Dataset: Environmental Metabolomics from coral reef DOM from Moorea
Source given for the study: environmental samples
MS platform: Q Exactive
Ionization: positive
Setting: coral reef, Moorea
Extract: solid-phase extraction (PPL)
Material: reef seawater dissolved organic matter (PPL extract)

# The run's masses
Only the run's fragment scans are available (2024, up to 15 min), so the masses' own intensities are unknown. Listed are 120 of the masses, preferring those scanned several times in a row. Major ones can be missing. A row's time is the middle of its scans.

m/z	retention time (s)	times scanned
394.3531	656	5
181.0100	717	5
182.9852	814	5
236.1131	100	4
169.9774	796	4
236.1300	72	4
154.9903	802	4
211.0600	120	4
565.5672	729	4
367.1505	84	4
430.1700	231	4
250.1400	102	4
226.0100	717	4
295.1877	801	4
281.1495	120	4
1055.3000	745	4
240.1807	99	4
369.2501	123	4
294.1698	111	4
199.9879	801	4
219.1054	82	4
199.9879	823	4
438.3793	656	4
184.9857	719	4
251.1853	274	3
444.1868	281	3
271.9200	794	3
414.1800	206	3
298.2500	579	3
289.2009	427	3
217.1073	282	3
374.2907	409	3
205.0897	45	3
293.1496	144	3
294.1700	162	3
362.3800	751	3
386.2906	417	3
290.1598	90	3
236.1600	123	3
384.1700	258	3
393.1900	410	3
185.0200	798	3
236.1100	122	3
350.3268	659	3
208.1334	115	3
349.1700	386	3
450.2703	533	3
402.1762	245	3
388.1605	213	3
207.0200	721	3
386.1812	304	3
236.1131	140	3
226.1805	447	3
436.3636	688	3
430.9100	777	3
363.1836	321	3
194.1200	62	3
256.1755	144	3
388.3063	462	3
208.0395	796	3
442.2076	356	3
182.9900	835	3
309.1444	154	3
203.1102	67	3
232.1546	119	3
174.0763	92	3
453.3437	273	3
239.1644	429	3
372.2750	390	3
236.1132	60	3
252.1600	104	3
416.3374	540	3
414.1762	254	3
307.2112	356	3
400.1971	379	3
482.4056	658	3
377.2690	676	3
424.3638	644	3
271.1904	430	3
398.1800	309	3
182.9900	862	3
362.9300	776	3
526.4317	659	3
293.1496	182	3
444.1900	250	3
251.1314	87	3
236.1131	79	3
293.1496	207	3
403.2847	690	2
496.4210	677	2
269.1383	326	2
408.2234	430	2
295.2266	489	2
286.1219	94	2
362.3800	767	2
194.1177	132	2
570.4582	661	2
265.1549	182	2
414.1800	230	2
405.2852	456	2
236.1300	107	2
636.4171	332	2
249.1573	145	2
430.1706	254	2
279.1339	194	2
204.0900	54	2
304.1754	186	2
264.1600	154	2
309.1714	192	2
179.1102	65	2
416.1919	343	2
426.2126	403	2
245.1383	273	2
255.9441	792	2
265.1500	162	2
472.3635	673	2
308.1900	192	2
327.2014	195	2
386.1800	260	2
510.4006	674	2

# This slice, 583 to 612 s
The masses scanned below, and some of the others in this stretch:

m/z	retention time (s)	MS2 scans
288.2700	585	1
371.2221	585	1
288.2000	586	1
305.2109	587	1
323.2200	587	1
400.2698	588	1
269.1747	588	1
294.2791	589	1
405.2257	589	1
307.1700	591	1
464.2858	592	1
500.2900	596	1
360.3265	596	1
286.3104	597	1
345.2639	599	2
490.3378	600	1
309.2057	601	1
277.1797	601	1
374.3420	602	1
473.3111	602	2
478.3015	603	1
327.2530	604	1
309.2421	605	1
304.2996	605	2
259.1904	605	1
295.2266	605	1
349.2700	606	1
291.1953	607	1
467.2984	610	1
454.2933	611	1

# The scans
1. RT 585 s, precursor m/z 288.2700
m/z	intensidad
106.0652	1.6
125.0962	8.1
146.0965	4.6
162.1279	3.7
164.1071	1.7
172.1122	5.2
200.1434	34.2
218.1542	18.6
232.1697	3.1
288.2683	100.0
Small ions: 162.1279 C11H16N+, 146.0965 C10H12N+.

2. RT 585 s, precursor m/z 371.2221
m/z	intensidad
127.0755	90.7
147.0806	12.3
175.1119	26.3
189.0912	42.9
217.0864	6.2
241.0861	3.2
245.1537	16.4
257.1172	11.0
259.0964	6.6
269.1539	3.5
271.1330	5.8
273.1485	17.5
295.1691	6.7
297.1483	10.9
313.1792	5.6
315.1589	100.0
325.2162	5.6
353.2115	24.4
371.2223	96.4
Ion formula C23H31O4+; adduct and structure open.
Annotated peaks: 371.2223: C23H31O4+ (precursor) | 353.2115: C23H29O3+ (H2O lost) | 325.2162: C22H29O2+ (CH2O2 lost) | 315.1589: C19H23O4+ (C4H8 lost) | 313.1792: C20H25O3+ (C3H6O lost) | 297.1483: C19H21O3+ (C4H10O lost) | 295.1691: C20H23O2+ (C3H8O2 lost) | 273.1485: C17H21O3+ (C6H10O lost) | 271.1330: C17H19O3+ (C6H12O lost) | 259.0964: C15H15O4+ (C8H16 lost) | 257.1172: C16H17O3+ (C7H14O lost) | 245.1537: C16H21O2+ (C7H10O2 lost) | 217.0864: C13H13O3+ (C10H18O lost) | 189.0912: C12H13O2+ (C11H18O2 lost) | 175.1119: C12H15O+ (C11H16O3 lost) | 147.0806: C10H11O+ | 127.0755: C7H11O2+

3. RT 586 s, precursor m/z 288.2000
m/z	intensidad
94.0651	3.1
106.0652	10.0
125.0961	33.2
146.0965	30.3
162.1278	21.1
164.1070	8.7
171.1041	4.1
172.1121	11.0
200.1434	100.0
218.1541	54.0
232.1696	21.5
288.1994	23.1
Small ions: 125.0961 C8H13O+.

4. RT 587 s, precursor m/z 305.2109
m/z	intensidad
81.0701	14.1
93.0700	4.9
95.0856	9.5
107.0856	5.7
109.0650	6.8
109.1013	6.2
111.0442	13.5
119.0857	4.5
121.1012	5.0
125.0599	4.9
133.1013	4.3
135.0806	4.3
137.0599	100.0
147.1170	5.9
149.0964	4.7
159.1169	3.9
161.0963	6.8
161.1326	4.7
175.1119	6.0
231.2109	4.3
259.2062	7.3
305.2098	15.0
Ion formula C19H29O3+; adduct and structure open.
Annotated peaks: 305.2098: C19H29O3+ (precursor) | 259.2062: C18H27O+ (CH2O2 lost) | 231.2109: C17H27+ (C2H2O3 lost) | 175.1119: C12H15O+ (C7H14O2 lost) | 161.1326: C12H17+ (C7H12O3 lost) | 161.0963: C11H13O+ (C8H16O2 lost) | 149.0964: C10H13O+ (C9H16O2 lost) | 147.1170: C11H15+ (C8H14O3 lost) | 137.0599: C8H9O2+ (C11H20O lost) | 135.0806: C9H11O+ (C10H18O2 lost) | 133.1013: C10H13+ (C9H16O3 lost) | 125.0599: C7H9O2+ (C12H20O lost) | 121.1012: C9H13+ (C10H16O3 lost) | 119.0857: C9H11+ (C10H18O3 lost) | 111.0442: C6H7O2+ (C13H22O lost) | 109.1013: C8H13+ (C11H16O3 lost) | 109.0650: C7H9O+ (C12H20O2 lost) | 107.0856: C8H11+ (C11H18O3 lost) | 95.0856: C7H11+ | 93.0700: C7H9+ | 81.0701: C6H9+

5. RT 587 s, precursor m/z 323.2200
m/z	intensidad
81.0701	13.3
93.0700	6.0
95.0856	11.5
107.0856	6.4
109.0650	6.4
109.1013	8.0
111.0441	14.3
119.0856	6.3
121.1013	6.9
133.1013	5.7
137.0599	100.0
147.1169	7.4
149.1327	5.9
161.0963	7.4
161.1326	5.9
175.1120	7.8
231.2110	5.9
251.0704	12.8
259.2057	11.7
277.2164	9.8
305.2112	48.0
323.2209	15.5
Ion C19H31O4+, likely [M+H]+ of C19H30O4; structure open.
Annotated peaks: 323.2209: C19H31O4+ (precursor) | 305.2112: C19H29O3+ (H2O lost) | 277.2164: C18H29O2+ (CH2O2 lost) | 259.2057: C18H27O+ (CH2O2 + H2O lost) | 231.2110: C17H27+ (C2H4O4 lost) | 175.1120: C12H15O+ (C7H16O3 lost) | 161.1326: C12H17+ (C7H14O4 lost) | 161.0963: C11H13O+ (C8H18O3 lost) | 149.1327: C11H17+ (C8H14O4 lost) | 147.1169: C11H15+ (C8H16O4 lost) | 137.0599: C8H9O2+ (C11H22O2 lost) | 133.1013: C10H13+ (C9H18O4 lost) | 121.1013: C9H13+ | 119.0856: C9H11+ | 111.0441: C6H7O2+ | 109.1013: C8H13+ | 109.0650: C7H9O+ | 107.0856: C8H11+ | 95.0856: C7H11+ | 93.0700: C7H9+ | 81.0701: C6H9+

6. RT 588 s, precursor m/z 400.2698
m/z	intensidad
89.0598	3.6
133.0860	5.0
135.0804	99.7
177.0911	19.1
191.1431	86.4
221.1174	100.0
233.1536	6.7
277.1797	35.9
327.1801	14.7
Ion C21H38NO6+, likely [M+NH4]+ of C21H34O6; structure open.
Annotated peaks: 327.1801: C17H27O6+ (C4H11N lost) | 191.1431: C13H19O+ | 177.0911: C11H13O2+ | 135.0804: C9H11O+
Ranked candidates for C21H34O6 [M+NH4]+: Cc1c(CCC(=O)OCCOCCOCCO)cc(C(C)(C)C)c(O)c1C (in silico): 0.10 | other: 0.90

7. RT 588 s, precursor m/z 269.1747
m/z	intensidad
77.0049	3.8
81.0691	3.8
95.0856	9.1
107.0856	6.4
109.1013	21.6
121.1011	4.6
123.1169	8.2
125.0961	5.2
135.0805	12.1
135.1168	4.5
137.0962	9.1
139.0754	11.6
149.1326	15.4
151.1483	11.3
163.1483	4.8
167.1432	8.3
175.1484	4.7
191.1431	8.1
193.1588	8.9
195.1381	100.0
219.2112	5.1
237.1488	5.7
Ion C15H25O4+, likely [M+H]+ of C15H24O4; structure open.
Annotated peaks: 237.1488: C14H21O3+ (CH4O lost) | 195.1381: C12H19O2+ (C3H6O2 lost) | 193.1588: C13H21O+ (C2H4O3 lost) | 191.1431: C13H19O+ (C2H6O3 lost) | 175.1484: C13H19+ (C2H6O4 lost) | 167.1432: C11H19O+ (C4H6O3 lost) | 163.1483: C12H19+ (C3H6O4 lost) | 151.1483: C11H19+ (C4H6O4 lost) | 149.1326: C11H17+ (C4H8O4 lost) | 139.0754: C8H11O2+ (C7H14O2 lost) | 137.0962: C9H13O+ (C6H12O3 lost) | 135.1168: C10H15+ (C5H10O4 lost) | 135.0805: C9H11O+ (C6H14O3 lost) | 125.0961: C8H13O+ (C7H12O3 lost) | 123.1169: C9H15+ (C6H10O4 lost) | 121.1011: C9H13+ (C6H12O4 lost) | 109.1013: C8H13+ (C7H12O4 lost) | 107.0856: C8H11+ (C7H14O4 lost) | 95.0856: C7H11+ (C8H14O4 lost)

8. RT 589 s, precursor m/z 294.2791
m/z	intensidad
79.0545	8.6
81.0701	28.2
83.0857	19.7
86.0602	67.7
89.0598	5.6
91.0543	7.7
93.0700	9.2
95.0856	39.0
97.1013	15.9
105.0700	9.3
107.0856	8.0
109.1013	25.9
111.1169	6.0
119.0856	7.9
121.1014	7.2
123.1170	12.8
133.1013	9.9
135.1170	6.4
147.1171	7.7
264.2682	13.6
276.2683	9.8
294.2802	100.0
Ion formula C19H36NO+; adduct and structure open.
Annotated peaks: 294.2802: C19H36NO+ (precursor) | 276.2683: C19H34N+ (H2O lost) | 264.2682: C18H34N+ (CH2O lost) | 147.1171: C11H15+ | 135.1170: C10H15+ (C9H21NO lost) | 133.1013: C10H13+ | 123.1170: C9H15+ (C10H21NO lost) | 121.1014: C9H13+ (C10H23NO lost) | 119.0856: C9H11+ | 111.1169: C8H15+ (C11H21NO lost) | 109.1013: C8H13+ (C11H23NO lost) | 107.0856: C8H11+ (C11H25NO lost) | 105.0700: C8H9+ | 97.1013: C7H13+ (C12H23NO lost) | 95.0856: C7H11+ (C12H25NO lost) | 93.0700: C7H9+ | 91.0543: C7H7+ | 86.0602: C4H8NO+ | 83.0857: C6H11+ | 81.0701: C6H9+ | 79.0545: C6H7+

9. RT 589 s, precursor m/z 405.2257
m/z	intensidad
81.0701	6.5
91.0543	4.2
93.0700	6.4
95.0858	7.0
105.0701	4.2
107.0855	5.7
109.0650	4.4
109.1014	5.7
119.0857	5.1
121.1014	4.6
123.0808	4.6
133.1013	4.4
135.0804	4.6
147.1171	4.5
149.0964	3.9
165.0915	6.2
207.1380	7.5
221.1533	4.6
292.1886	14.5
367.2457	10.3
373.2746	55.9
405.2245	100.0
Comes out with scan 6, and together they fit one molecule, C21H34O6, as [M+NH4]+ there and [M+Na]+ here. That would make the ion C21H34NaO6+.

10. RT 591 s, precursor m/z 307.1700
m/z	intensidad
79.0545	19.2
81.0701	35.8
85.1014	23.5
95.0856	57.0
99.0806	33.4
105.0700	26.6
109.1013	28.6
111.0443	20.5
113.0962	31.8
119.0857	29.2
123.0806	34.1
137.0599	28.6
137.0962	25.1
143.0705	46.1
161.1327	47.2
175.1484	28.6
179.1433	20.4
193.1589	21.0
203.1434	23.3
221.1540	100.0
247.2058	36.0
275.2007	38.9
Formula candidates: C21H23O2+, score 0.42. Small ions: 161.1327 C12H17+, 143.0705 C7H11O3+, 137.0962 C9H13O+, 123.0806 C8H11O+, 119.0857 C9H11+, 113.0962 C7H13O+, 111.0443 C6H7O2+, 109.1013 C8H13+, 105.0700 C8H9+, 99.0806 C6H11O+, 95.0856 C7H11+, 85.1014 C6H13+, 81.0701 C6H9+, 79.0545 C6H7+.

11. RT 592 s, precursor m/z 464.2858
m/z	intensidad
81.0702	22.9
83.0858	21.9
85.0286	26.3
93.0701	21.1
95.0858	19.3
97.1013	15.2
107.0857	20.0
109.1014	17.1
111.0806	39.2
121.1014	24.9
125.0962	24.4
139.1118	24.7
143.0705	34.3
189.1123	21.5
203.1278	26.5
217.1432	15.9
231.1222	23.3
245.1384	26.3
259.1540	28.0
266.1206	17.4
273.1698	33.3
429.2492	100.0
Ion formula probably C22H42NO9+.
Annotated peaks: 429.2492: C22H37O8+ (H2O + NH3 lost) | 273.1698: C14H25O5+ (C8H17NO4 lost) | 259.1540: C13H23O5+ | 245.1384: C12H21O5+ | 231.1222: C11H19O5+ | 217.1432: C11H21O4+ | 203.1278: C10H19O4+ | 189.1123: C9H17O4+ | 143.0705: C7H11O3+ | 139.1118: C9H15O+ | 125.0962: C8H13O+ | 121.1014: C9H13+ | 111.0806: C7H11O+ | 109.1014: C8H13+ | 107.0857: C8H11+ | 97.1013: C7H13+ | 95.0858: C7H11+ | 93.0701: C7H9+ | 85.0286: C4H5O2+ | 83.0858: C6H11+ | 81.0702: C6H9+

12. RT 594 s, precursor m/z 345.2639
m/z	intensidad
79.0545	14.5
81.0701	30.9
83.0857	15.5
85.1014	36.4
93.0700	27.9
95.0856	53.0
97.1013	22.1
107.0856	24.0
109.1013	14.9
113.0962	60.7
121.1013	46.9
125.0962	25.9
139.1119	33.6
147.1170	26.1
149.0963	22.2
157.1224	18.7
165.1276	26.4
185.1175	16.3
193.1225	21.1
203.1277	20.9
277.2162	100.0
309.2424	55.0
A weak lead: FA 18:1;O3 methyl ester, C19H36O5, [M+H]+.
Annotated peaks: 309.2424: C19H33O3+ (2 H2O lost) | 277.2162: C18H29O2+ | 203.1277: C10H19O4+ (C9H18O lost) | 185.1175: C10H17O3+ (C9H20O2 lost) | 165.1276: C11H17O+ | 157.1224: C9H17O2+ (C10H20O3 lost) | 149.0963: C10H13O+ | 147.1170: C11H15+ | 139.1119: C9H15O+ | 125.0962: C8H13O+ | 121.1013: C9H13+ | 113.0962: C7H13O+ | 109.1013: C8H13+ | 107.0856: C8H11+ | 97.1013: C7H13+ | 95.0856: C7H11+ | 93.0700: C7H9+ | 85.1014: C6H13+ | 83.0857: C6H11+ | 81.0701: C6H9+ | 79.0545: C6H7+

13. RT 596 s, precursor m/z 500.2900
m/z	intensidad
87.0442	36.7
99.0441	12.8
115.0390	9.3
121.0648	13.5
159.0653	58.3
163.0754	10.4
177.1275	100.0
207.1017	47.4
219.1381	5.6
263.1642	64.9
Small ions: 159.0653 C7H11O4+, 121.0648 C8H9O+, 115.0390 C5H7O3+, 99.0441 C5H7O2+, 87.0442 C4H7O2+.

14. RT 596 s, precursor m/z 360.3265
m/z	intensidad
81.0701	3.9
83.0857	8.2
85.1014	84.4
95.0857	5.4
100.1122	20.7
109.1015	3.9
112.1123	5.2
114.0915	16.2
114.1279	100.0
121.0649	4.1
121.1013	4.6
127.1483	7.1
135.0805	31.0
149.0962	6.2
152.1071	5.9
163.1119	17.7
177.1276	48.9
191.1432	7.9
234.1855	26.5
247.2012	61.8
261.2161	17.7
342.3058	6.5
Ion C24H42NO+, likely [M+H]+ of C24H41NO; structure open.
Annotated peaks: 234.1855: C15H24NO+ (C9H18 lost) | 191.1432: C13H19O+ (C11H23N lost) | 177.1276: C12H17O+ (C12H25N lost) | 163.1119: C11H15O+ (C13H27N lost) | 152.1071: C9H14NO+ | 149.0962: C10H13O+ | 135.0805: C9H11O+ | 127.1483: C9H19+ | 121.1013: C9H13+ | 121.0649: C8H9O+ | 114.1279: C7H16N+ | 114.0915: C6H12NO+ | 112.1123: C7H14N+ | 100.1122: C6H14N+ | 95.0857: C7H11+ | 85.1014: C6H13+ | 83.0857: C6H11+

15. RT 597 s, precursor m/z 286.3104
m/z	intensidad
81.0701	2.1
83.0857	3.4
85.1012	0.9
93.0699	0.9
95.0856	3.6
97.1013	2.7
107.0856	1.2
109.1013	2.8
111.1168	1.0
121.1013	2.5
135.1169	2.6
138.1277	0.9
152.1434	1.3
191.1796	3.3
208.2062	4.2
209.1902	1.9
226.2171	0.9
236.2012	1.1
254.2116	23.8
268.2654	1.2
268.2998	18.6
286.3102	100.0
Ion C18H40NO+, likely [M+H]+ of C18H39NO; structure open.

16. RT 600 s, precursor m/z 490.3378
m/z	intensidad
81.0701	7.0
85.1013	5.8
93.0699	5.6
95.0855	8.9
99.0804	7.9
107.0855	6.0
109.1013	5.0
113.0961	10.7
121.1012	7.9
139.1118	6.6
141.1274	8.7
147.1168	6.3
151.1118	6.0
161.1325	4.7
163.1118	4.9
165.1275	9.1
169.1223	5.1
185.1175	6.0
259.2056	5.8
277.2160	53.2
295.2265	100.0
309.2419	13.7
Formula candidates: C25H48NO8+, score 0.69. Under C25H48NO8+: assigned ions: 309.2419 C19H33O3+, 295.2265 C18H31O3+, 259.2056 C18H27O+, 185.1175 C10H17O3+, 169.1223 C10H17O2+, 165.1275 C11H17O+, 163.1118 C11H15O+, 161.1325 C12H17+, 151.1118 C10H15O+, 147.1168 C11H15+, 141.1274 C9H17O+, 139.1118 C9H15O+, 121.1012 C9H13+, 113.0961 C7H13O+, 109.1013 C8H13+, 107.0855 C8H11+, 99.0804 C6H11O+, 95.0855 C7H11+, 93.0699 C7H9+, 85.1013 C6H13+, 81.0701 C6H9+.

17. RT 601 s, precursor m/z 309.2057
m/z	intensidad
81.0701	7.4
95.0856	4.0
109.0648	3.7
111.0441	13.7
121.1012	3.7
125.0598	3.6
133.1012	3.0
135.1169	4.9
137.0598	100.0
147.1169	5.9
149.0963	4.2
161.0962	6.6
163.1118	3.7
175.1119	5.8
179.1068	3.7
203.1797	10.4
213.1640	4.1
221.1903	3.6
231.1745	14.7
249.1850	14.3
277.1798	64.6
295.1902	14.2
Ion C18H29O4+, likely [M+H]+ of C18H28O4; structure open.
Annotated peaks: 295.1902: C17H27O4+ (CH2 lost) | 277.1798: C17H25O3+ (CH4O lost) | 249.1850: C16H25O2+ (C2H4O2 lost) | 231.1745: C16H23O+ (C2H6O3 lost) | 213.1640: C16H21+ | 203.1797: C15H23+ (C3H6O4 lost) | 175.1119: C12H15O+ (C6H14O3 lost) | 161.0962: C11H13O+ (C7H16O3 lost) | 149.0963: C10H13O+ (C8H16O3 lost) | 147.1169: C11H15+ (C7H14O4 lost) | 137.0598: C8H9O2+ (C10H20O2 lost) | 135.1169: C10H15+ (C8H14O4 lost) | 111.0441: C6H7O2+ (C12H22O2 lost) | 81.0701: C6H9+

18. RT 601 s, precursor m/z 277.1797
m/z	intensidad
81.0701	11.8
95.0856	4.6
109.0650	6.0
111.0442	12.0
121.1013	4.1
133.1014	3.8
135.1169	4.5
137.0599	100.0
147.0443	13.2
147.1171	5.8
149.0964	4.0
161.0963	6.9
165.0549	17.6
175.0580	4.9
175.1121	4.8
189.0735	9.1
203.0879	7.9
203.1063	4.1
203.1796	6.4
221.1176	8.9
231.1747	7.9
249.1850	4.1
Ion C17H25O3+, likely [M+H]+ of C17H24O3; structure open.
Annotated peaks: 249.1850: C16H25O2+ (CO lost) | 231.1747: C16H23O+ (CH2O2 lost) | 221.1176: C13H17O3+ (C4H8 lost) | 203.1796: C15H23+ (C2H2O3 lost) | 203.1063: C13H15O2+ (C4H10O lost) | 175.1121: C12H15O+ (C5H10O2 lost) | 165.0549: C9H9O3+ (C8H16 lost) | 161.0963: C11H13O+ (C6H12O2 lost) | 147.1171: C11H15+ (C6H10O3 lost) | 147.0443: C9H7O2+ (C8H18O lost) | 137.0599: C8H9O2+ (C9H16O lost) | 135.1169: C10H15+ (C7H10O3 lost) | 121.1013: C9H13+ (C8H12O3 lost) | 111.0442: C6H7O2+ (C11H18O lost) | 109.0650: C7H9O+ (C10H16O2 lost) | 95.0856: C7H11+ (C10H14O3 lost) | 81.0701: C6H9+ (C11H16O3 lost)

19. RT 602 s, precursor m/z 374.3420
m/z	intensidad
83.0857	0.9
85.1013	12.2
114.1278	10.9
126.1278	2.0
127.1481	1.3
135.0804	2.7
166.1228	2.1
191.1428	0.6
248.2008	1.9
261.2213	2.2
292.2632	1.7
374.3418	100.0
Ion C25H44NO+, likely [M+H]+ of C25H43NO; structure open. Class: Benzene and substituted derivatives.
Annotated peaks: 374.3418: C25H44NO+ (precursor) | 292.2632: C19H34NO+ (C6H10 lost) | 261.2213: C18H29O+ (C7H15N lost) | 248.2008: C16H26NO+ (C9H18 lost) | 191.1428: C13H19O+ (C12H25N lost) | 166.1228: C10H16NO+ | 135.0804: C9H11O+ | 127.1481: C9H19+ | 126.1278: C8H16N+ | 114.1278: C7H16N+ | 85.1013: C6H13+ | 83.0857: C6H11+

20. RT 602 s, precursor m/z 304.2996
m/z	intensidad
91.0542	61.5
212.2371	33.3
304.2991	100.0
[M]+ of C21H38N: Benzododecinium, CCCCCCCCCCCC[N+](C)(C)Cc1ccccc1, or an isomer much like it. Class: Benzene and substituted derivatives.
Annotated peaks: 304.2991: C21H38N+ (precursor) | 212.2371: C14H30N+ (C7H8 lost) | 91.0542: C7H7+

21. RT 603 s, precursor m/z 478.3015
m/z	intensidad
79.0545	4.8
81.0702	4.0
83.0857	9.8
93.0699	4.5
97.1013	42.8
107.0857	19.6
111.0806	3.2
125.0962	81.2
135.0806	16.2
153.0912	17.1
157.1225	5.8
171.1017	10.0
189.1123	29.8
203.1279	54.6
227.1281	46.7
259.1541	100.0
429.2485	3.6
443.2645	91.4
Ion formula probably C23H44NO9+.
Annotated peaks: 443.2645: C23H39O8+ (H2O + NH3 lost) | 259.1541: C13H23O5+ | 227.1281: C12H19O4+ | 203.1279: C10H19O4+ | 189.1123: C9H17O4+ | 171.1017: C9H15O3+ | 157.1225: C9H17O2+ | 153.0912: C9H13O2+ | 135.0806: C9H11O+ | 125.0962: C8H13O+ | 107.0857: C8H11+ | 97.1013: C7H13+ | 93.0699: C7H9+ | 83.0857: C6H11+ | 81.0702: C6H9+ | 79.0545: C6H7+

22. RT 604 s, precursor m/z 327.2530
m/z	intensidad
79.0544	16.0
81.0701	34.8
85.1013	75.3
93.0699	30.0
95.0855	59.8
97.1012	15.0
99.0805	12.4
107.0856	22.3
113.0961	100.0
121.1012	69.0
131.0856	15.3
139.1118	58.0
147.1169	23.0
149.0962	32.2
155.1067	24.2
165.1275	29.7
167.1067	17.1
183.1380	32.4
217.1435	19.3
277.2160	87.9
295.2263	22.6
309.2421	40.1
Ion C19H35O4+, likely [M+H]+ of C19H34O4; structure open.
Annotated peaks: 309.2421: C19H33O3+ (H2O lost) | 295.2263: C18H31O3+ (CH4O lost) | 277.2160: C18H29O2+ | 217.1435: C11H21O4+ (C8H14 lost) | 183.1380: C11H19O2+ (C8H16O2 lost) | 167.1067: C10H15O2+ (C9H20O2 lost) | 165.1275: C11H17O+ (C8H18O3 lost) | 155.1067: C9H15O2+ (C10H20O2 lost) | 149.0962: C10H13O+ | 147.1169: C11H15+ | 139.1118: C9H15O+ (C10H20O3 lost) | 131.0856: C10H11+ | 121.1012: C9H13+ | 113.0961: C7H13O+ | 107.0856: C8H11+ | 99.0805: C6H11O+ | 97.1012: C7H13+ | 95.0855: C7H11+ | 93.0699: C7H9+ | 85.1013: C6H13+ | 81.0701: C6H9+ | 79.0544: C6H7+

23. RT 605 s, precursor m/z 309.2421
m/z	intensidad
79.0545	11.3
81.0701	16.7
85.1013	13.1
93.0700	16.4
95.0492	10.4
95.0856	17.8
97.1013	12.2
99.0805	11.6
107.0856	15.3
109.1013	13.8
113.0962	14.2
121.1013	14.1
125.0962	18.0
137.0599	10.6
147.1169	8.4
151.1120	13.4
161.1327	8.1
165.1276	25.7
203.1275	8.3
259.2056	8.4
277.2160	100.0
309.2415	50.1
Comes out with scan 22, and together they fit one molecule, C19H34O4, as [M+H]+ there and [M+H-H2O]+ here. So this ion is probably C19H33O3+.
Annotated peaks: 309.2415: C19H33O3+ (precursor) | 277.2160: C18H29O2+ (CH4O lost) | 259.2056: C18H27O+ | 165.1276: C11H17O+ (C8H16O2 lost) | 161.1327: C12H17+ (C7H16O3 lost) | 151.1120: C10H15O+ (C9H18O2 lost) | 147.1169: C11H15+ (C8H18O3 lost) | 137.0599: C8H9O2+ (C11H24O lost) | 125.0962: C8H13O+ (C11H20O2 lost) | 121.1013: C9H13+ (C10H20O3 lost) | 113.0962: C7H13O+ (C12H20O2 lost) | 109.1013: C8H13+ | 107.0856: C8H11+ | 99.0805: C6H11O+ | 97.1013: C7H13+ | 95.0856: C7H11+ | 95.0492: C6H7O+ | 93.0700: C7H9+ | 85.1013: C6H13+ | 81.0701: C6H9+ | 79.0545: C6H7+

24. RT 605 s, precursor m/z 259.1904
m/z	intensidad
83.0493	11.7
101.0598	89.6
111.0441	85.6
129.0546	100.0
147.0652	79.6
Likely Mono(2-ethylhexyl) adipate, CCCCC(CC)COC(=O)CCCCC(=O)O or a close isomer (C14H26O4, [M+H]+).
Annotated peaks: 147.0652: C6H11O4+ (C8H16 lost) | 129.0546: C6H9O3+ (C8H18O lost) | 111.0441: C6H7O2+ | 101.0598: C5H9O2+ (C9H18O2 lost) | 83.0493: C5H7O+ (C9H20O3 lost)
Ranked candidates for C14H26O4 [M+H]+: Mono(2-ethylhexyl) adipate, CCCCC(CC)COC(=O)CCCCC(=O)O: 0.20 | Diisobutyl adipate, CC(C)COC(=O)CCCCC(=O)OCC(C)C: 0.04 | other: 0.76

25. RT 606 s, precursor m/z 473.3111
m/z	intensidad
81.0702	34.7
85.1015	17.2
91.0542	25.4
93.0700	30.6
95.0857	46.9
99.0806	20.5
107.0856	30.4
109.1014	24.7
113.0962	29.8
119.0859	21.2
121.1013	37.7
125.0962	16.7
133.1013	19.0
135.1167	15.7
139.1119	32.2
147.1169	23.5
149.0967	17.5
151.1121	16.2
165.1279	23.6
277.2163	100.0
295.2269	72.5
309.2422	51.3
Formula candidates: C25H45O8+, score 0.88. The first would be C25H44O8 as [M+H]+. Under C25H45O8+: fragments: 309.2422 C19H33O3+, 295.2269 C18H31O3+, 277.2163 C18H29O2+, 165.1279 C11H17O+, 151.1121 C10H15O+, 149.0967 C10H13O+, 147.1169 C11H15+, 139.1119 C9H15O+, 135.1167 C10H15+, 133.1013 C10H13+, 125.0962 C8H13O+, 121.1013 C9H13+, 119.0859 C9H11+, 113.0962 C7H13O+, 109.1014 C8H13+, 107.0856 C8H11+, 99.0806 C6H11O+, 95.0857 C7H11+, 93.0700 C7H9+, 91.0542 C7H7+, 85.1015 C6H13+, 81.0702 C6H9+.

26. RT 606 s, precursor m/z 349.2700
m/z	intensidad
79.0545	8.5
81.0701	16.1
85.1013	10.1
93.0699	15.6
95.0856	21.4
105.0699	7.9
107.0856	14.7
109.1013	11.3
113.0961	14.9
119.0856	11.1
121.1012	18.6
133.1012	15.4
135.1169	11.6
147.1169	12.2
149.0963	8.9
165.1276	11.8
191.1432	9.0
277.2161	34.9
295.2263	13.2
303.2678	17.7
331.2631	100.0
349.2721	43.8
Small ions: 149.0963 C10H13O+, 147.1169 C11H15+, 135.1169 C10H15+, 133.1012 C10H13+, 121.1012 C9H13+, 119.0856 C9H11+, 113.0961 C7H13O+, 109.1013 C8H13+, 107.0856 C8H11+, 105.0699 C8H9+, 95.0856 C7H11+, 93.0699 C7H9+, 85.1013 C6H13+, 81.0701 C6H9+, 79.0545 C6H7+.

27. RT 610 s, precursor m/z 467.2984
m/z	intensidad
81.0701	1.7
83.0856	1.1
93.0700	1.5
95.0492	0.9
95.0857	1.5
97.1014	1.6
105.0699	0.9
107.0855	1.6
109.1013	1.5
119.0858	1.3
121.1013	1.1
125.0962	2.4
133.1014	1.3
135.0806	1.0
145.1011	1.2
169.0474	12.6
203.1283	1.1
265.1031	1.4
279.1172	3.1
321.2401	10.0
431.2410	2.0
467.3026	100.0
Formula candidates: C24H44NaO7+, score 0.50. Precursor loses C6H10O4 to 321.2401. Small ions: 145.1011 C11H13+, 135.0806 C9H11O+, 133.1014 C10H13+, 125.0962 C8H13O+, 121.1013 C9H13+, 119.0858 C9H11+, 109.1013 C8H13+, 107.0855 C8H11+, 105.0699 C8H9+, 97.1014 C7H13+, 95.0857 C7H11+, 95.0492 C6H7O+, 93.0700 C7H9+, 83.0856 C6H11+, 81.0701 C6H9+.

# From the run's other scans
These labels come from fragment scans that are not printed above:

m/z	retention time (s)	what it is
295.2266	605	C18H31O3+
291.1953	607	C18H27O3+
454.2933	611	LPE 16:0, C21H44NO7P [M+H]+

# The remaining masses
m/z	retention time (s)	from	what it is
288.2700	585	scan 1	unlabelled
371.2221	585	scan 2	C23H31O4+
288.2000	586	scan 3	unlabelled
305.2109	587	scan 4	C19H29O3+
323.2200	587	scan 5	probably C19H30O4 [M+H]+
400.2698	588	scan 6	probably C21H34O6 [M+NH4]+
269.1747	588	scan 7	probably C15H24O4 [M+H]+
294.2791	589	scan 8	C19H36NO+
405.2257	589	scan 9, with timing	probably [M+Na]+ of the molecule that gives 400.2698 (C21H34O6)
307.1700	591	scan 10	unlabelled
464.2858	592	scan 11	tentatively C22H42NO9+
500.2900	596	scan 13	unlabelled
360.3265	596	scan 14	probably C24H41NO [M+H]+
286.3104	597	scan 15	probably C18H39NO [M+H]+
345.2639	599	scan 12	tentatively FA 18:1;O3 methyl ester, C19H36O5 [M+H]+
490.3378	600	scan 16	unlabelled
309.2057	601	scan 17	probably C18H28O4 [M+H]+
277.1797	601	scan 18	probably C17H24O3 [M+H]+
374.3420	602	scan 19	probably C25H43NO [M+H]+
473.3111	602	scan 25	unlabelled
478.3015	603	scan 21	tentatively C23H44NO9+
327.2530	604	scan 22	probably C19H34O4 [M+H]+
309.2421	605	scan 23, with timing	probably [M+H-H2O]+ of the molecule that gives 327.2530 (C19H34O4)
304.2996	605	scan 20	Benzododecinium or an isomer, C21H38N [M]+, usually a lab contaminant
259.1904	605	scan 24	likely Mono(2-ethylhexyl) adipate or an isomer, C14H26O4 [M+H]+, usually a lab contaminant
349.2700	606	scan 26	unlabelled
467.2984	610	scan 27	unlabelled

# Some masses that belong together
- At 588 s, 2 masses probably come from one molecule, C21H34O6: 400.2698 [M+NH4]+ and 405.2257 [M+Na]+.
- At 604 s, 2 masses probably come from one molecule, C19H34O4: 327.2530 [M+H]+ and 309.2421 [M+H-H2O]+.